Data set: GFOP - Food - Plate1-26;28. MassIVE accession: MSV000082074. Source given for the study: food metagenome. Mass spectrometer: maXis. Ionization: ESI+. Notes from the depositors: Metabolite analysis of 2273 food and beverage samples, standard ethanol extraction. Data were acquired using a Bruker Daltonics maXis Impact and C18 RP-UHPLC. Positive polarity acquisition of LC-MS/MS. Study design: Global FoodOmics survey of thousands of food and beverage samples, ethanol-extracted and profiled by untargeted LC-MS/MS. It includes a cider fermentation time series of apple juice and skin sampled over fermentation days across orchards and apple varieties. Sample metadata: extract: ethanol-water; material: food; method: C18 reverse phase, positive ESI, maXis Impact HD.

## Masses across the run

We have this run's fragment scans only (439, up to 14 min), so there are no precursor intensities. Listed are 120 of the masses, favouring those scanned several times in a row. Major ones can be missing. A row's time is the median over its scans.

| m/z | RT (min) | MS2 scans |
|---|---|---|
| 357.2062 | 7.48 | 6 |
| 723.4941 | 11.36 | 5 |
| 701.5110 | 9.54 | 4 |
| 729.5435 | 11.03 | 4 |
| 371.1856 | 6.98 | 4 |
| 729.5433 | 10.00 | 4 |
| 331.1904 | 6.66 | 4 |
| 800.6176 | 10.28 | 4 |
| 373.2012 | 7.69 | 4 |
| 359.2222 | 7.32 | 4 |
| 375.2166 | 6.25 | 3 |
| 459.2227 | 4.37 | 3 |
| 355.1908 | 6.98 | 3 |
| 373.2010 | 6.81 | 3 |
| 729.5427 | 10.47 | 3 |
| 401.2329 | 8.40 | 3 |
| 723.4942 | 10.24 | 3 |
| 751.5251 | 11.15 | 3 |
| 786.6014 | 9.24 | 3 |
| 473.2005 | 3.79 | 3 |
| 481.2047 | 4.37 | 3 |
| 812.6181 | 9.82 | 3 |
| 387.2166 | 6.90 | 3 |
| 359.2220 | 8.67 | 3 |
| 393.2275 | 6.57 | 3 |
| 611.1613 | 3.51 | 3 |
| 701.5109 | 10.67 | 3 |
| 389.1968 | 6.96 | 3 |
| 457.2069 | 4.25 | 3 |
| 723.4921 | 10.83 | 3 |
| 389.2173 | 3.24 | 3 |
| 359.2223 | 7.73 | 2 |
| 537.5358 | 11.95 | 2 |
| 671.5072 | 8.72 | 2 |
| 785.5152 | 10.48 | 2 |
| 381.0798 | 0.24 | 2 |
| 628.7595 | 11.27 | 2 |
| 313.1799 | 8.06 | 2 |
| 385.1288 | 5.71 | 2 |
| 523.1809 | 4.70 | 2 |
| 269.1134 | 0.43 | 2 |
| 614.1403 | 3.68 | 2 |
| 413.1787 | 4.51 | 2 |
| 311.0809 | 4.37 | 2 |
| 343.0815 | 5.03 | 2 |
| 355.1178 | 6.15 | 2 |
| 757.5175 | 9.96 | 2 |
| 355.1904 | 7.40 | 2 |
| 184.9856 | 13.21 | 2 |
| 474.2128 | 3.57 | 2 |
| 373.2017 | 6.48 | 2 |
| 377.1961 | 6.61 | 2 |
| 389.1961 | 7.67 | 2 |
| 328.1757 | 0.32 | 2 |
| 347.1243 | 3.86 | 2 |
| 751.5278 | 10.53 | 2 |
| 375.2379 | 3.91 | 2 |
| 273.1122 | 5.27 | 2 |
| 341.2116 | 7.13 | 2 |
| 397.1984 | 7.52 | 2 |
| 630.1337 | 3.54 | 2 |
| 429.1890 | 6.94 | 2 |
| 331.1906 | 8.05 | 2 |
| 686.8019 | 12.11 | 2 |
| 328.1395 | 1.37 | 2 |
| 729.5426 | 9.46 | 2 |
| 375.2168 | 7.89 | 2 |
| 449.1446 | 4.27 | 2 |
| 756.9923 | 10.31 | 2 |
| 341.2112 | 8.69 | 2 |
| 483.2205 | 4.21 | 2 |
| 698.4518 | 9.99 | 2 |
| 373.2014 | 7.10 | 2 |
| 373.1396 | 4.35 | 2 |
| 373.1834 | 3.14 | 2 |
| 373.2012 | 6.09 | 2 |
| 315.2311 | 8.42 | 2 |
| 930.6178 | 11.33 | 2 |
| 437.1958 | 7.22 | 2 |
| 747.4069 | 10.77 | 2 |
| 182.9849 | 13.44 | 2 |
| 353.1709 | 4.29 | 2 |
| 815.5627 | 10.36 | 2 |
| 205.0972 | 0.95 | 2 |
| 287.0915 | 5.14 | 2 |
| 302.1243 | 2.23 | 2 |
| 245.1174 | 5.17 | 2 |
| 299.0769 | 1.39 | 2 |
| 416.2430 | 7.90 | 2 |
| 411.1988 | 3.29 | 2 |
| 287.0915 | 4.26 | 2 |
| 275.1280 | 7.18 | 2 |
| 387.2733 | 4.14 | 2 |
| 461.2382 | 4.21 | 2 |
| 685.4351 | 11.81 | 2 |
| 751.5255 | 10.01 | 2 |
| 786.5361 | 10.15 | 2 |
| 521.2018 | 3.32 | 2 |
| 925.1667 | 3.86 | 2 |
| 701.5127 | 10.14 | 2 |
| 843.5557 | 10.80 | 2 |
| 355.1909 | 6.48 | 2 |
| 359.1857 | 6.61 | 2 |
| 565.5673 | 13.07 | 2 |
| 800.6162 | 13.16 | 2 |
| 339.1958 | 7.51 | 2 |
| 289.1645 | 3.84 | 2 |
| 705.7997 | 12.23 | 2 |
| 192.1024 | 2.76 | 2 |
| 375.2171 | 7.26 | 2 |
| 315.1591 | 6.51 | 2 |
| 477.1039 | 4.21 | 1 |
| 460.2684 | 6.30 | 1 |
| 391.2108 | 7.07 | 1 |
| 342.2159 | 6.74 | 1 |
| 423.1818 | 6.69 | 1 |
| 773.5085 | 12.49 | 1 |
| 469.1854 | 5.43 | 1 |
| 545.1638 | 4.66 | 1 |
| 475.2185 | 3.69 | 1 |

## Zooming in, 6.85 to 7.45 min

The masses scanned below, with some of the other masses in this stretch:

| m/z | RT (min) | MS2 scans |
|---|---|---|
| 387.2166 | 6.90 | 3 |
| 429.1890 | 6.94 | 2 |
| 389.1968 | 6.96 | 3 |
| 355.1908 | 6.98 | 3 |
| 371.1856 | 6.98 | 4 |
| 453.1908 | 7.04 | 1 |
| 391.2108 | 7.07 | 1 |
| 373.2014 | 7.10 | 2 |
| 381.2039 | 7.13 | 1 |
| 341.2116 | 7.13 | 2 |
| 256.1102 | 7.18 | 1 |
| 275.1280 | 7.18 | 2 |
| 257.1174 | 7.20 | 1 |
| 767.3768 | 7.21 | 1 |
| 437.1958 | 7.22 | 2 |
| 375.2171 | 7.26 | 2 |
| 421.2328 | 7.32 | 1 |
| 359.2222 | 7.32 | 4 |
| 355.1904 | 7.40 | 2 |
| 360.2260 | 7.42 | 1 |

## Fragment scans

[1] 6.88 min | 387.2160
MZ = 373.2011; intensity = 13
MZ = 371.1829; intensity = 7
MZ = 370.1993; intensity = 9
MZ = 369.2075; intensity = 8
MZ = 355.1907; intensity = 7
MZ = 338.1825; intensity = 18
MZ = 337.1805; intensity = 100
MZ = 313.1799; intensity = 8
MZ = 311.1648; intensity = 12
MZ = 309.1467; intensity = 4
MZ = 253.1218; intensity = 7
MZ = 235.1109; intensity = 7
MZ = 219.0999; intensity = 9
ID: Ion formula C23H31O5+; adduct and structure open. Confidence 0.92.
Assigned peaks:
m/z 253.1218 C17H17O2+
m/z 311.1648 C20H23O3+ (loss of C3H8O2)
m/z 313.1799 C20H25O3+ (loss of C3H6O2)
m/z 337.1805 C22H25O3+
m/z 355.1907 C22H27O4+ (loss of CH4O)
m/z 373.2011 C22H29O5+ (loss of CH2)
Chance of each structure for C23H30O5 [M+H]+:
CCCCCc1cc2c(c(O)c1C(=O)OC)C1C=C(C)C(=O)CC1C(C)(C)O2 (in silico) (8%)
C=C(C)C1CCC(C)=CC1C1=C(O)C(C(=O)OC)=C(CCCCC)C(=O)C1=O (6%)
other (86%)

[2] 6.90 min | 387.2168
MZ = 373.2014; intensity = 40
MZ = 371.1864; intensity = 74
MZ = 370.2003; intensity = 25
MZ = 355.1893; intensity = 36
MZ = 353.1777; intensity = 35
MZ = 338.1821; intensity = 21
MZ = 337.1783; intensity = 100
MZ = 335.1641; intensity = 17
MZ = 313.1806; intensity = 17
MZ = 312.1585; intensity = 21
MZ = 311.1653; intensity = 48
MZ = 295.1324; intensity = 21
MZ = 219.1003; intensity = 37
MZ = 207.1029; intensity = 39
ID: Ion formula C23H31O5+; adduct and structure open. Confidence 0.92.
Assigned peaks:
m/z 311.1653 C20H23O3+ (loss of C3H8O2)
m/z 313.1806 C20H25O3+ (loss of C3H6O2)
m/z 335.1641 C22H23O3+
m/z 337.1783 C22H25O3+
m/z 355.1893 C22H27O4+ (loss of CH4O)
m/z 371.1864 C22H27O5+ (loss of CH4)
m/z 373.2014 C22H29O5+ (loss of CH2)
Chance of each structure for C23H30O5 [M+H]+:
CCCCCc1cc2c(c(O)c1C(=O)OC)C1C=C(C)C(=O)CC1C(C)(C)O2 (in silico) (8%)
C=C(C)C1CCC(C)=CC1C1=C(O)C(C(=O)OC)=C(CCCCC)C(=O)C1=O (6%)
other (86%)

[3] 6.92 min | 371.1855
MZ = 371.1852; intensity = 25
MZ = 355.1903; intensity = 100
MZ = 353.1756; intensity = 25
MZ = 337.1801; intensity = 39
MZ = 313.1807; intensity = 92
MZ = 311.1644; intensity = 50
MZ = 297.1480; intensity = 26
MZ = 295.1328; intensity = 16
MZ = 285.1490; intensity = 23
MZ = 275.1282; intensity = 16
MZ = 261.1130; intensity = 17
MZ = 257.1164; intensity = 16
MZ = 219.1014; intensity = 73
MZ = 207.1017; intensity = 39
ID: Ion formula C22H27O5+; adduct and structure open. Confidence 0.99.
Assigned peaks:
m/z 207.1017 C12H15O3+
m/z 219.1014 C13H15O3+
m/z 257.1164 C16H17O3+
m/z 261.1130 C15H17O4+
m/z 275.1282 C16H19O4+ (loss of C6H8O)
m/z 285.1490 C18H21O3+ (loss of C4H6O2)
m/z 295.1328 C19H19O3+ (loss of C3H8O2)
m/z 297.1480 C19H21O3+ (loss of C3H6O2)
m/z 311.1644 C20H23O3+ (loss of C2H4O2)
m/z 313.1807 C20H25O3+ (loss of C2H2O2)
m/z 353.1756 C22H25O4+ (loss of H2O)
m/z 371.1852 precursor

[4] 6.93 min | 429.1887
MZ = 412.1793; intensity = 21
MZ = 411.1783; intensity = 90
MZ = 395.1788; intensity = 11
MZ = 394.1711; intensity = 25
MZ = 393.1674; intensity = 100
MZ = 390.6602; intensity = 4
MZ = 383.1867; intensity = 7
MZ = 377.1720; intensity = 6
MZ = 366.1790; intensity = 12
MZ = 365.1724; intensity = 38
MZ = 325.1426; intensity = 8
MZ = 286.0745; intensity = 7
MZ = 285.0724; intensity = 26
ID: Neutral losses: H2O to 411.1783, 2 H2O to 393.1674, CH2O2 + H2O to 365.1724. No formula scored well. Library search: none.

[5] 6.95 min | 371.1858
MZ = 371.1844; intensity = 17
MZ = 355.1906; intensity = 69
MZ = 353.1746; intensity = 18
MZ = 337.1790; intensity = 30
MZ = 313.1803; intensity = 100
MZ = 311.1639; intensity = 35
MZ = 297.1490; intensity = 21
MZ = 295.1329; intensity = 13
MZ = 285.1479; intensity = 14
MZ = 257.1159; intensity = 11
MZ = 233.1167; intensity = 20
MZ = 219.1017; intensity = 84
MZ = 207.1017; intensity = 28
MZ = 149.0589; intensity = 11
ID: Ion formula C22H27O5+; adduct and structure open. Confidence 0.99.
Assigned peaks:
m/z 149.0589 C9H9O2+
m/z 207.1017 C12H15O3+
m/z 219.1017 C13H15O3+
m/z 233.1167 C14H17O3+
m/z 257.1159 C16H17O3+
m/z 285.1479 C18H21O3+ (loss of C4H6O2)
m/z 295.1329 C19H19O3+ (loss of C3H8O2)
m/z 297.1490 C19H21O3+ (loss of C3H6O2)
m/z 311.1639 C20H23O3+ (loss of C2H4O2)
m/z 313.1803 C20H25O3+ (loss of C2H2O2)
m/z 353.1746 C22H25O4+ (loss of H2O)
m/z 371.1844 precursor

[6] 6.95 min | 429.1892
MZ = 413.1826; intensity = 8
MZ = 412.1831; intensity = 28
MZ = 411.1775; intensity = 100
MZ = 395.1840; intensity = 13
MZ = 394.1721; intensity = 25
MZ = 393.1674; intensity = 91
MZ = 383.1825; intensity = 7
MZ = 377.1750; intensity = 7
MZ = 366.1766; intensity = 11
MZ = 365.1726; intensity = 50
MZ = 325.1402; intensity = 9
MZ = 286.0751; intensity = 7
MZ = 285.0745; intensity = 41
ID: Neutral losses: H2O to 411.1775, 2 H2O to 393.1674, CH2O2 + H2O to 365.1726. No formula scored well. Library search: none.

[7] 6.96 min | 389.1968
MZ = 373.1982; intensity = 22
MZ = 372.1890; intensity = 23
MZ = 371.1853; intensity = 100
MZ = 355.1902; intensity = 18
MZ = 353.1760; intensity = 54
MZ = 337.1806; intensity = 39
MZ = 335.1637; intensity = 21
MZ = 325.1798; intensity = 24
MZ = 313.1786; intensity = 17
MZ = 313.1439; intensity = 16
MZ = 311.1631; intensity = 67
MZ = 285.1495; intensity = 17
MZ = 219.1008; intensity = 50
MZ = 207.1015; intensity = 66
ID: Ion formula C22H29O6+; adduct and structure open. Confidence 0.94.
Assigned peaks:
m/z 207.1015 C12H15O3+
m/z 219.1008 C13H15O3+
m/z 285.1495 C18H21O3+
m/z 311.1631 C20H23O3+ (loss of C2H6O3)
m/z 313.1439 C19H21O4+ (loss of C3H8O2)
m/z 313.1786 C20H25O3+ (loss of C2H4O3)
m/z 325.1798 C21H25O3+ (loss of CH2O2 + H2O)
m/z 335.1637 C22H23O3+ (loss of 3 H2O)
m/z 353.1760 C22H25O4+ (loss of 2 H2O)
m/z 371.1853 C22H27O5+ (loss of H2O)

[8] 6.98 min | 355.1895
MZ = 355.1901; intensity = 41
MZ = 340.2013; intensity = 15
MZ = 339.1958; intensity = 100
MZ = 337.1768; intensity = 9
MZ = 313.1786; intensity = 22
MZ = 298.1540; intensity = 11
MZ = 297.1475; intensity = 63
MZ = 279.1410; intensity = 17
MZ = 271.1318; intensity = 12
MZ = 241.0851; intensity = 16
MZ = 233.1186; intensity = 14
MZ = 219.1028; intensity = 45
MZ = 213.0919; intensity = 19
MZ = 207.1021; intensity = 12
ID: Ion formula C22H27O4+; adduct and structure open. This scan alone may not settle the call.

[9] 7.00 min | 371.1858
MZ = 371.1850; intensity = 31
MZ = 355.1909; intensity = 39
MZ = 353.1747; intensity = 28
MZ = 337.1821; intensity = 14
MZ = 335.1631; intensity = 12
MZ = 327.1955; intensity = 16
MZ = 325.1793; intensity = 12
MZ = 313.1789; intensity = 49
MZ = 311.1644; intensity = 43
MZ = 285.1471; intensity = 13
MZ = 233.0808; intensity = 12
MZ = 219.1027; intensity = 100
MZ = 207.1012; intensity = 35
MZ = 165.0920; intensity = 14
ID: Ion formula C22H27O5+; adduct and structure open. Confidence 0.99.
Assigned peaks:
m/z 207.1012 C12H15O3+
m/z 233.0808 C13H13O4+
m/z 285.1471 C18H21O3+ (loss of C4H6O2)
m/z 311.1644 C20H23O3+ (loss of C2H4O2)
m/z 313.1789 C20H25O3+ (loss of C2H2O2)
m/z 325.1793 C21H25O3+ (loss of CH2O2)
m/z 327.1955 C21H27O3+ (loss of CO2)
m/z 335.1631 C22H23O3+ (loss of 2 H2O)
m/z 353.1747 C22H25O4+ (loss of H2O)
m/z 371.1850 precursor

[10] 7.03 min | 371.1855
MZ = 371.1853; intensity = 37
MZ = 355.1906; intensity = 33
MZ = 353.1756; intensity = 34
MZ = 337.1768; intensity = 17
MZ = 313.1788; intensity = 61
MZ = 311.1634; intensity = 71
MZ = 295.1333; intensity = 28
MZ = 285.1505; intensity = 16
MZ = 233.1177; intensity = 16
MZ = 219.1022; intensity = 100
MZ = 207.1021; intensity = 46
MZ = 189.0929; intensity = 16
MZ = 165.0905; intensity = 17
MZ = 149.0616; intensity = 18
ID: Ion formula C22H27O5+; adduct and structure open. Confidence 0.99.
Assigned peaks:
m/z 165.0905 C10H13O2+
m/z 207.1021 C12H15O3+
m/z 219.1022 C13H15O3+
m/z 233.1177 C14H17O3+
m/z 295.1333 C19H19O3+ (loss of C3H8O2)
m/z 311.1634 C20H23O3+ (loss of C2H4O2)
m/z 313.1788 C20H25O3+ (loss of C2H2O2)
m/z 353.1756 C22H25O4+ (loss of H2O)
m/z 371.1853 precursor

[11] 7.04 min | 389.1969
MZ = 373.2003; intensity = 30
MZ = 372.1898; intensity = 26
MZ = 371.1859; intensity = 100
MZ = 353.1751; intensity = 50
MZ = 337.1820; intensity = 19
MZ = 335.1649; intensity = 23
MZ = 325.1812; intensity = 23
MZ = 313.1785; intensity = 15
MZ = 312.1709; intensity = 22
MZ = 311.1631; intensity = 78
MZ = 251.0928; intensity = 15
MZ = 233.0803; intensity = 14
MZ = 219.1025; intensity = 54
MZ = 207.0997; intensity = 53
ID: Tentative composition C22H29O6+. Confidence 0.88.
Assigned peaks:
m/z 233.0803 C13H13O4+
m/z 311.1631 C20H23O3+ (loss of C2H6O3)
m/z 312.1709 C20H24O3+•
m/z 313.1785 C20H25O3+ (loss of C2H4O3)
m/z 335.1649 C22H23O3+ (loss of 3 H2O)
m/z 353.1751 C22H25O4+ (loss of 2 H2O)
m/z 371.1859 C22H27O5+ (loss of H2O)

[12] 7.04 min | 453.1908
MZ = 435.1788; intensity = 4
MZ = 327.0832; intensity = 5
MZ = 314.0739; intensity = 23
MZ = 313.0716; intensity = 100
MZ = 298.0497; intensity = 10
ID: No formula scored well. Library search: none.

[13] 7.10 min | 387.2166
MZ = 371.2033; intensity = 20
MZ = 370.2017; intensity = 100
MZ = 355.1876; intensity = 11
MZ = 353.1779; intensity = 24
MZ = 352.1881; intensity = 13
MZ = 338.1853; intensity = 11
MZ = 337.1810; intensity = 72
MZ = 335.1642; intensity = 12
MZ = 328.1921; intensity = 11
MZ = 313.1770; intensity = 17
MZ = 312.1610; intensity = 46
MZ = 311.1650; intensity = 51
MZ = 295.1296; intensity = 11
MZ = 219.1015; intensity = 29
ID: Likely formula C23H30O5 ([M+H]+, ion C23H31O5+).

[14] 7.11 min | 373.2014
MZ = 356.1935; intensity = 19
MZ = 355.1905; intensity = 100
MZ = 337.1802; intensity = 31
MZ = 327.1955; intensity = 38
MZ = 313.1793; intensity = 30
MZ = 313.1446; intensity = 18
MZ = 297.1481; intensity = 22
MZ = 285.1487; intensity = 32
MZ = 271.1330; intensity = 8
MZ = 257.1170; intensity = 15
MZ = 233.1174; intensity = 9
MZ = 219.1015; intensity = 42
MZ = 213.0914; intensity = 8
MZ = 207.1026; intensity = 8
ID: Ion formula C22H29O5+; adduct and structure open. Confidence 0.99.
Assigned peaks:
m/z 213.0914 C14H13O2+
m/z 219.1015 C13H15O3+
m/z 233.1174 C14H17O3+
m/z 257.1170 C16H17O3+
m/z 271.1330 C17H19O3+
m/z 285.1487 C18H21O3+ (loss of C4H8O2)
m/z 297.1481 C19H21O3+ (loss of C3H8O2)
m/z 313.1793 C20H25O3+ (loss of C2H4O2)
m/z 327.1955 C21H27O3+ (loss of CH2O2)
m/z 337.1802 C22H25O3+ (loss of 2 H2O)
m/z 355.1905 C22H27O4+ (loss of H2O)

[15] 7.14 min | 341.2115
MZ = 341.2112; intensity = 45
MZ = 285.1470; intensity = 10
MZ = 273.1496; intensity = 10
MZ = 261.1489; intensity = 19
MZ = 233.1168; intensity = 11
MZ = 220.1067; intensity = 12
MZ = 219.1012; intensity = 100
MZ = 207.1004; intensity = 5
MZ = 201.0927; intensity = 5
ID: Ion formula C22H29O3+; adduct and structure open. Confidence 1.00. Likely class: Benzene and substituted derivatives.
Assigned peaks:
m/z 219.1012 C13H15O3+
m/z 233.1168 C14H17O3+
m/z 261.1489 C16H21O3+ (loss of C6H8)
m/z 341.2112 precursor

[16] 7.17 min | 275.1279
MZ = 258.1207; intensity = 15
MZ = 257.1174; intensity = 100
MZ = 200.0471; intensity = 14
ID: Likely formula C16H18O4 ([M+H]+, ion C16H19O4+). Confidence 0.99.
Assigned peaks:
m/z 200.0471 C12H8O3+•
m/z 257.1174 C16H17O3+ (loss of H2O)

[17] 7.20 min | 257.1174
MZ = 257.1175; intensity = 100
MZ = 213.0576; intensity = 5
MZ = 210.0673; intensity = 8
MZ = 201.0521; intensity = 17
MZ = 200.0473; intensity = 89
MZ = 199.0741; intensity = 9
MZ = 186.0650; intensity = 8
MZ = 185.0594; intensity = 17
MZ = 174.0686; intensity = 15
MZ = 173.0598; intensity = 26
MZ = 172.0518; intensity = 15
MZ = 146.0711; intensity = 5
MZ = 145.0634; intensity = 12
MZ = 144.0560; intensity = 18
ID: Appears at about the same time as scan 16, and the two masses fit one molecule, C16H18O4, as [M+H]+ there and [M+H-H2O]+ here. So this ion is probably C16H17O3+.
Assigned peaks:
m/z 144.0560 C10H8O+•
m/z 172.0518 C11H8O2+•
m/z 173.0598 C11H9O2+ (loss of C5H8O)
m/z 185.0594 C12H9O2+ (loss of C4H8O)
m/z 200.0473 C12H8O3+•
m/z 257.1175 precursor

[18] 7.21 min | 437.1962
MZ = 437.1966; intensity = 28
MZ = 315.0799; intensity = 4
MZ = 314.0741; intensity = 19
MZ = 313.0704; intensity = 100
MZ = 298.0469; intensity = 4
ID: Tentative composition C26H29O6+. Confidence 0.76. Likely class: Flavonoids.
Assigned peaks:
m/z 313.0704 C17H13O6+
m/z 437.1966 precursor

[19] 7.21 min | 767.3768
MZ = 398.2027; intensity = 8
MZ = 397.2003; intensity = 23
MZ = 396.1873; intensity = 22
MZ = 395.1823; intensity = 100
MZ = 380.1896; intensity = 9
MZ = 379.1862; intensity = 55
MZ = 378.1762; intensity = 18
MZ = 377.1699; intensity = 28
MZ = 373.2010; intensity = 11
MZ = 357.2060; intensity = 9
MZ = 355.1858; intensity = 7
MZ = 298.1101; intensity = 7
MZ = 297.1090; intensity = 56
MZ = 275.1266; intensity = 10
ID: Tentative composition C44H56NaO10+. This ion alone may not settle the call. Confidence 0.52.
Assigned peaks:
m/z 275.1266 C16H19O4+
m/z 297.1090 C16H18NaO4+
m/z 357.2060 C22H29O4+
m/z 373.2010 C22H29O5+
m/z 379.1862 C22H28NaO4+
m/z 395.1823 C22H28NaO5+
m/z 397.2003 C24H29O5+

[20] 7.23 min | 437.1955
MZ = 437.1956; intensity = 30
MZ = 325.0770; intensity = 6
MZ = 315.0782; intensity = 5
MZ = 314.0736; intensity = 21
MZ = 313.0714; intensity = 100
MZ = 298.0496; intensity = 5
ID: Tentative formulas, best first: C26H29O6+ 0.49. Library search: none.

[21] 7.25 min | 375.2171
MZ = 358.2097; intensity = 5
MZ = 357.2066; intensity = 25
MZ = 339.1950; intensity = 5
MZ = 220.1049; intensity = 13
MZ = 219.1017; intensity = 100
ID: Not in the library, but it fragments like Cannabigerolic acid (CCCCCc1cc(O)c(CC=C(C)CCC=C(C)C)c(O)c1C(=O)O) offset by +13.9793 = +O -H2. Ion C22H31O5+, neutral C22H30O5. Suggests CH2 oxidized to a carbonyl. The scaffold is a hypothesis.
Assigned peaks:
m/z 219.1017 C13H15O3+
m/z 357.2066 C22H29O4+ (loss of H2O)

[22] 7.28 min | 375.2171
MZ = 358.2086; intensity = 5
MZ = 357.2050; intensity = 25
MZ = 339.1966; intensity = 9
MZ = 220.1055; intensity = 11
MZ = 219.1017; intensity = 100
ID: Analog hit: Cannabigerolic acid | CCCCCc1cc(O)c(CC=C(C)CCC=C(C)C)c(O)c1C(=O)O | [M+H]+ | delta +13.9793 | +O -H2. Likely C22H30O5, observed as [M+H]+. Probably CH2 oxidized to a carbonyl; the site is not known. Treat the relationship as a lead only.
Assigned peaks:
m/z 219.1017 C13H15O3+
m/z 357.2050 C22H29O4+ (loss of H2O)

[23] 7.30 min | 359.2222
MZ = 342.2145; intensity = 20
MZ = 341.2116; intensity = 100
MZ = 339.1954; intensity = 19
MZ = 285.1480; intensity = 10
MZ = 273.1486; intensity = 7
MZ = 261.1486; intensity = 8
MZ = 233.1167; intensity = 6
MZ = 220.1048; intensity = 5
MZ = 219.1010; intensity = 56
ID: C22H30O4, [M+H]+: Cannabidiolic acid or an isomer (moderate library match). C=C(C)C1CCC(C)=CC1c1c(O)cc(CCCCC)c(C(=O)O)c1O. Belongs to Benzenoids > Benzene and substituted derivatives.
Assigned peaks:
m/z 219.1010 C13H15O3+
m/z 233.1167 C14H17O3+
m/z 261.1486 C16H21O3+ (loss of C6H10O)
m/z 273.1486 C17H21O3+ (loss of C5H10O)
m/z 285.1480 C18H21O3+ (loss of C4H10O)
m/z 341.2116 C22H29O3+ (loss of H2O)

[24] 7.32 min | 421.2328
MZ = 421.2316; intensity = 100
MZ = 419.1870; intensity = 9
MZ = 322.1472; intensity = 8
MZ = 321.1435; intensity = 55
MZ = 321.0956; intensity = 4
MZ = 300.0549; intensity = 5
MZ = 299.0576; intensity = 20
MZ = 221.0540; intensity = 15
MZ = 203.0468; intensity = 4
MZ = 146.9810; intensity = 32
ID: Likely formula C18H39O7P ([M+Na]+, ion C18H39NaO7P+). Confidence 0.96. Likely class: Organic phosphoric acids and derivatives.
Assigned peaks:
m/z 146.9810 C2H5NaO4P+
m/z 221.0540 C6H15NaO5P+
m/z 321.1435 C12H27NaO6P+
m/z 421.2316 precursor
Chance of each structure for C18H39O7P [M+Na]+:
Tri(butoxyethyl)phosphate, CCCCOCCOP(=O)(OCCOCCCC)OCCOCCCC (17%)
other (83%)

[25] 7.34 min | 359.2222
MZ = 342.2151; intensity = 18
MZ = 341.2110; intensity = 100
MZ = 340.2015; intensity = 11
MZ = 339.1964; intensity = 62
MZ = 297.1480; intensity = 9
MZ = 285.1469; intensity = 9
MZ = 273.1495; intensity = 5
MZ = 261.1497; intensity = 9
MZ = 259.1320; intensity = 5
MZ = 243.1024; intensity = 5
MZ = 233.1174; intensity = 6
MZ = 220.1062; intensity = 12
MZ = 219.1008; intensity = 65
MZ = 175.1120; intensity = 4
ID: Tentatively Cannabidiolic acid, C=C(C)C1CCC(C)=CC1c1c(O)cc(CCCCC)c(C(=O)O)c1O or a related isomer (C22H30O4, [M+H]+). Confidence 0.68. Likely class: Benzene and substituted derivatives.
Assigned peaks:
m/z 175.1120 C12H15O+
m/z 219.1008 C13H15O3+
m/z 233.1174 C14H17O3+
m/z 243.1024 C15H15O3+
m/z 259.1320 C16H19O3+
m/z 273.1495 C17H21O3+ (loss of C5H10O)
m/z 297.1480 C19H21O3+
m/z 341.2110 C22H29O3+ (loss of H2O)
Chance of each structure for C22H30O4 [M+H]+:
Cannabidiolic acid, C=C(C)C1CCC(C)=CC1c1c(O)cc(CCCCC)c(C(=O)O)c1O (24%)
delta(9)-Tetrahydrocannabinolic acid, CCCCCc1cc2c(c(O)c1C(=O)O)C1C=C(C)CCC1C(C)(C)O2 (16%)
Cannabichromenic acid, CCCCCc1cc2c(c(O)c1C(=O)O)C=CC(C)(CCC=C(C)C)O2 (15%)
C=C(C)C1CCC(C)=CC1c1cc(O)c(CCCCC)c(C(=O)O)c1O (5%)
CCCCCc1cc2c(c(O)c1C(=O)O)C1C3C(CCC3(C)O2)C1(C)C (3%)
other (37%)

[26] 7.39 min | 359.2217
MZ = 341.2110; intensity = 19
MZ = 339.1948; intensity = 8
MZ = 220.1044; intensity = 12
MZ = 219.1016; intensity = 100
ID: [M+H]+ of C22H30O4. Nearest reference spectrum Cannabidiolic acid, C=C(C)C1CCC(C)=CC1c1c(O)cc(CCCCC)c(C(=O)O)c1O; the fit is partial, so an isomer is as likely. Belongs to Benzene and substituted derivatives.
Assigned peaks:
m/z 219.1016 C13H15O3+
m/z 341.2110 C22H29O3+ (loss of H2O)

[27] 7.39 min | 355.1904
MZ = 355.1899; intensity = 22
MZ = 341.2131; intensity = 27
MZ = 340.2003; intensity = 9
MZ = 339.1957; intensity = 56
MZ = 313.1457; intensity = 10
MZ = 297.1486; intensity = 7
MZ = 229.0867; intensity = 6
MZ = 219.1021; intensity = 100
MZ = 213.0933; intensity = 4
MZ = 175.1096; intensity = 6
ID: Tentative composition C22H27O4+. Confidence 0.84.
Assigned peaks:
m/z 219.1021 C13H15O3+
m/z 229.0867 C14H13O3+
m/z 297.1486 C19H21O3+ (loss of C3H6O)
m/z 355.1899 precursor

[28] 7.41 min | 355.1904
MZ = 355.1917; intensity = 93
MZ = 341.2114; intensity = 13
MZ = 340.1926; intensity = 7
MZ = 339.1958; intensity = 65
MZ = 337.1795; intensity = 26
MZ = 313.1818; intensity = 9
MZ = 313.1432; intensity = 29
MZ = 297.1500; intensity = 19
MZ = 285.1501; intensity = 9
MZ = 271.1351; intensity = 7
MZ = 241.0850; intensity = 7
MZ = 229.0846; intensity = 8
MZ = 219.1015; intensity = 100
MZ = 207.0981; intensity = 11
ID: Neutral losses: H2O to 337.1795, C3H6 to 313.1432. No formula scored well. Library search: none.

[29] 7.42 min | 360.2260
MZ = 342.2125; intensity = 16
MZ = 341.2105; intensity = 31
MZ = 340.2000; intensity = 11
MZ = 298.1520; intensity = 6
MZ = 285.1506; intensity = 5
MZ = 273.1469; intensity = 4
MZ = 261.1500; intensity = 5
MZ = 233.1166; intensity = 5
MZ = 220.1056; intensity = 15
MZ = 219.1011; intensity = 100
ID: Tentatively Cannabidiolic acid, C=C(C)C1CCC(C)=CC1c1c(O)cc(CCCCC)c(C(=O)O)c1O or a related isomer (C22H30O4, [M+H]+). The selected precursor is its M+1 isotope peak. Confidence 0.58.

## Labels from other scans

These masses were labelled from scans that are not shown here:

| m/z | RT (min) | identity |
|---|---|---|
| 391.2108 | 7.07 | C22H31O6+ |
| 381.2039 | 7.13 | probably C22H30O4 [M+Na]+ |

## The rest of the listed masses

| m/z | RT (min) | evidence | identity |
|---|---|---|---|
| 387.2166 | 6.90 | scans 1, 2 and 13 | probably C23H30O5 [M+H]+ |
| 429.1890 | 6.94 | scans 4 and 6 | unlabelled |
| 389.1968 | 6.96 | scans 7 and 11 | C22H29O6+ |
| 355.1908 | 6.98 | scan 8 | probably C22H27O4+ |
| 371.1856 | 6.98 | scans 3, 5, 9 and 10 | C22H27O5+ |
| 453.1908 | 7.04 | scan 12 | unlabelled |
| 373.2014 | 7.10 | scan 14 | C22H29O5+ |
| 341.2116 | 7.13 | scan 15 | C22H29O3+ |
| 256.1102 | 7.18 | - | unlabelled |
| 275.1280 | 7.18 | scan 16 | probably C16H18O4 [M+H]+ |
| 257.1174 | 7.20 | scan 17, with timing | probably [M+H-H2O]+ of the molecule that gives 275.1280 (C16H18O4) |
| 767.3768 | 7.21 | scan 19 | tentatively C44H56NaO10+ |
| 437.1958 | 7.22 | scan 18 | tentatively C26H29O6+ |
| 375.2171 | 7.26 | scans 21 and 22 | probably C22H30O5 [M+H]+ |
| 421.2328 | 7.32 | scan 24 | probably C18H39O7P [M+Na]+ |
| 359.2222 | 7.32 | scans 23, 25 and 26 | tentatively Cannabidiolic acid or an isomer, C22H30O4 [M+H]+ |
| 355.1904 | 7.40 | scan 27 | tentatively C22H27O4+ |
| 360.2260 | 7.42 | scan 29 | perhaps an isotope peak of C22H31O4+ |

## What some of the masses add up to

- At 7.18 min, 2 masses probably come from one molecule, C16H18O4: 275.1280 [M+H]+ and 257.1174 [M+H-H2O]+.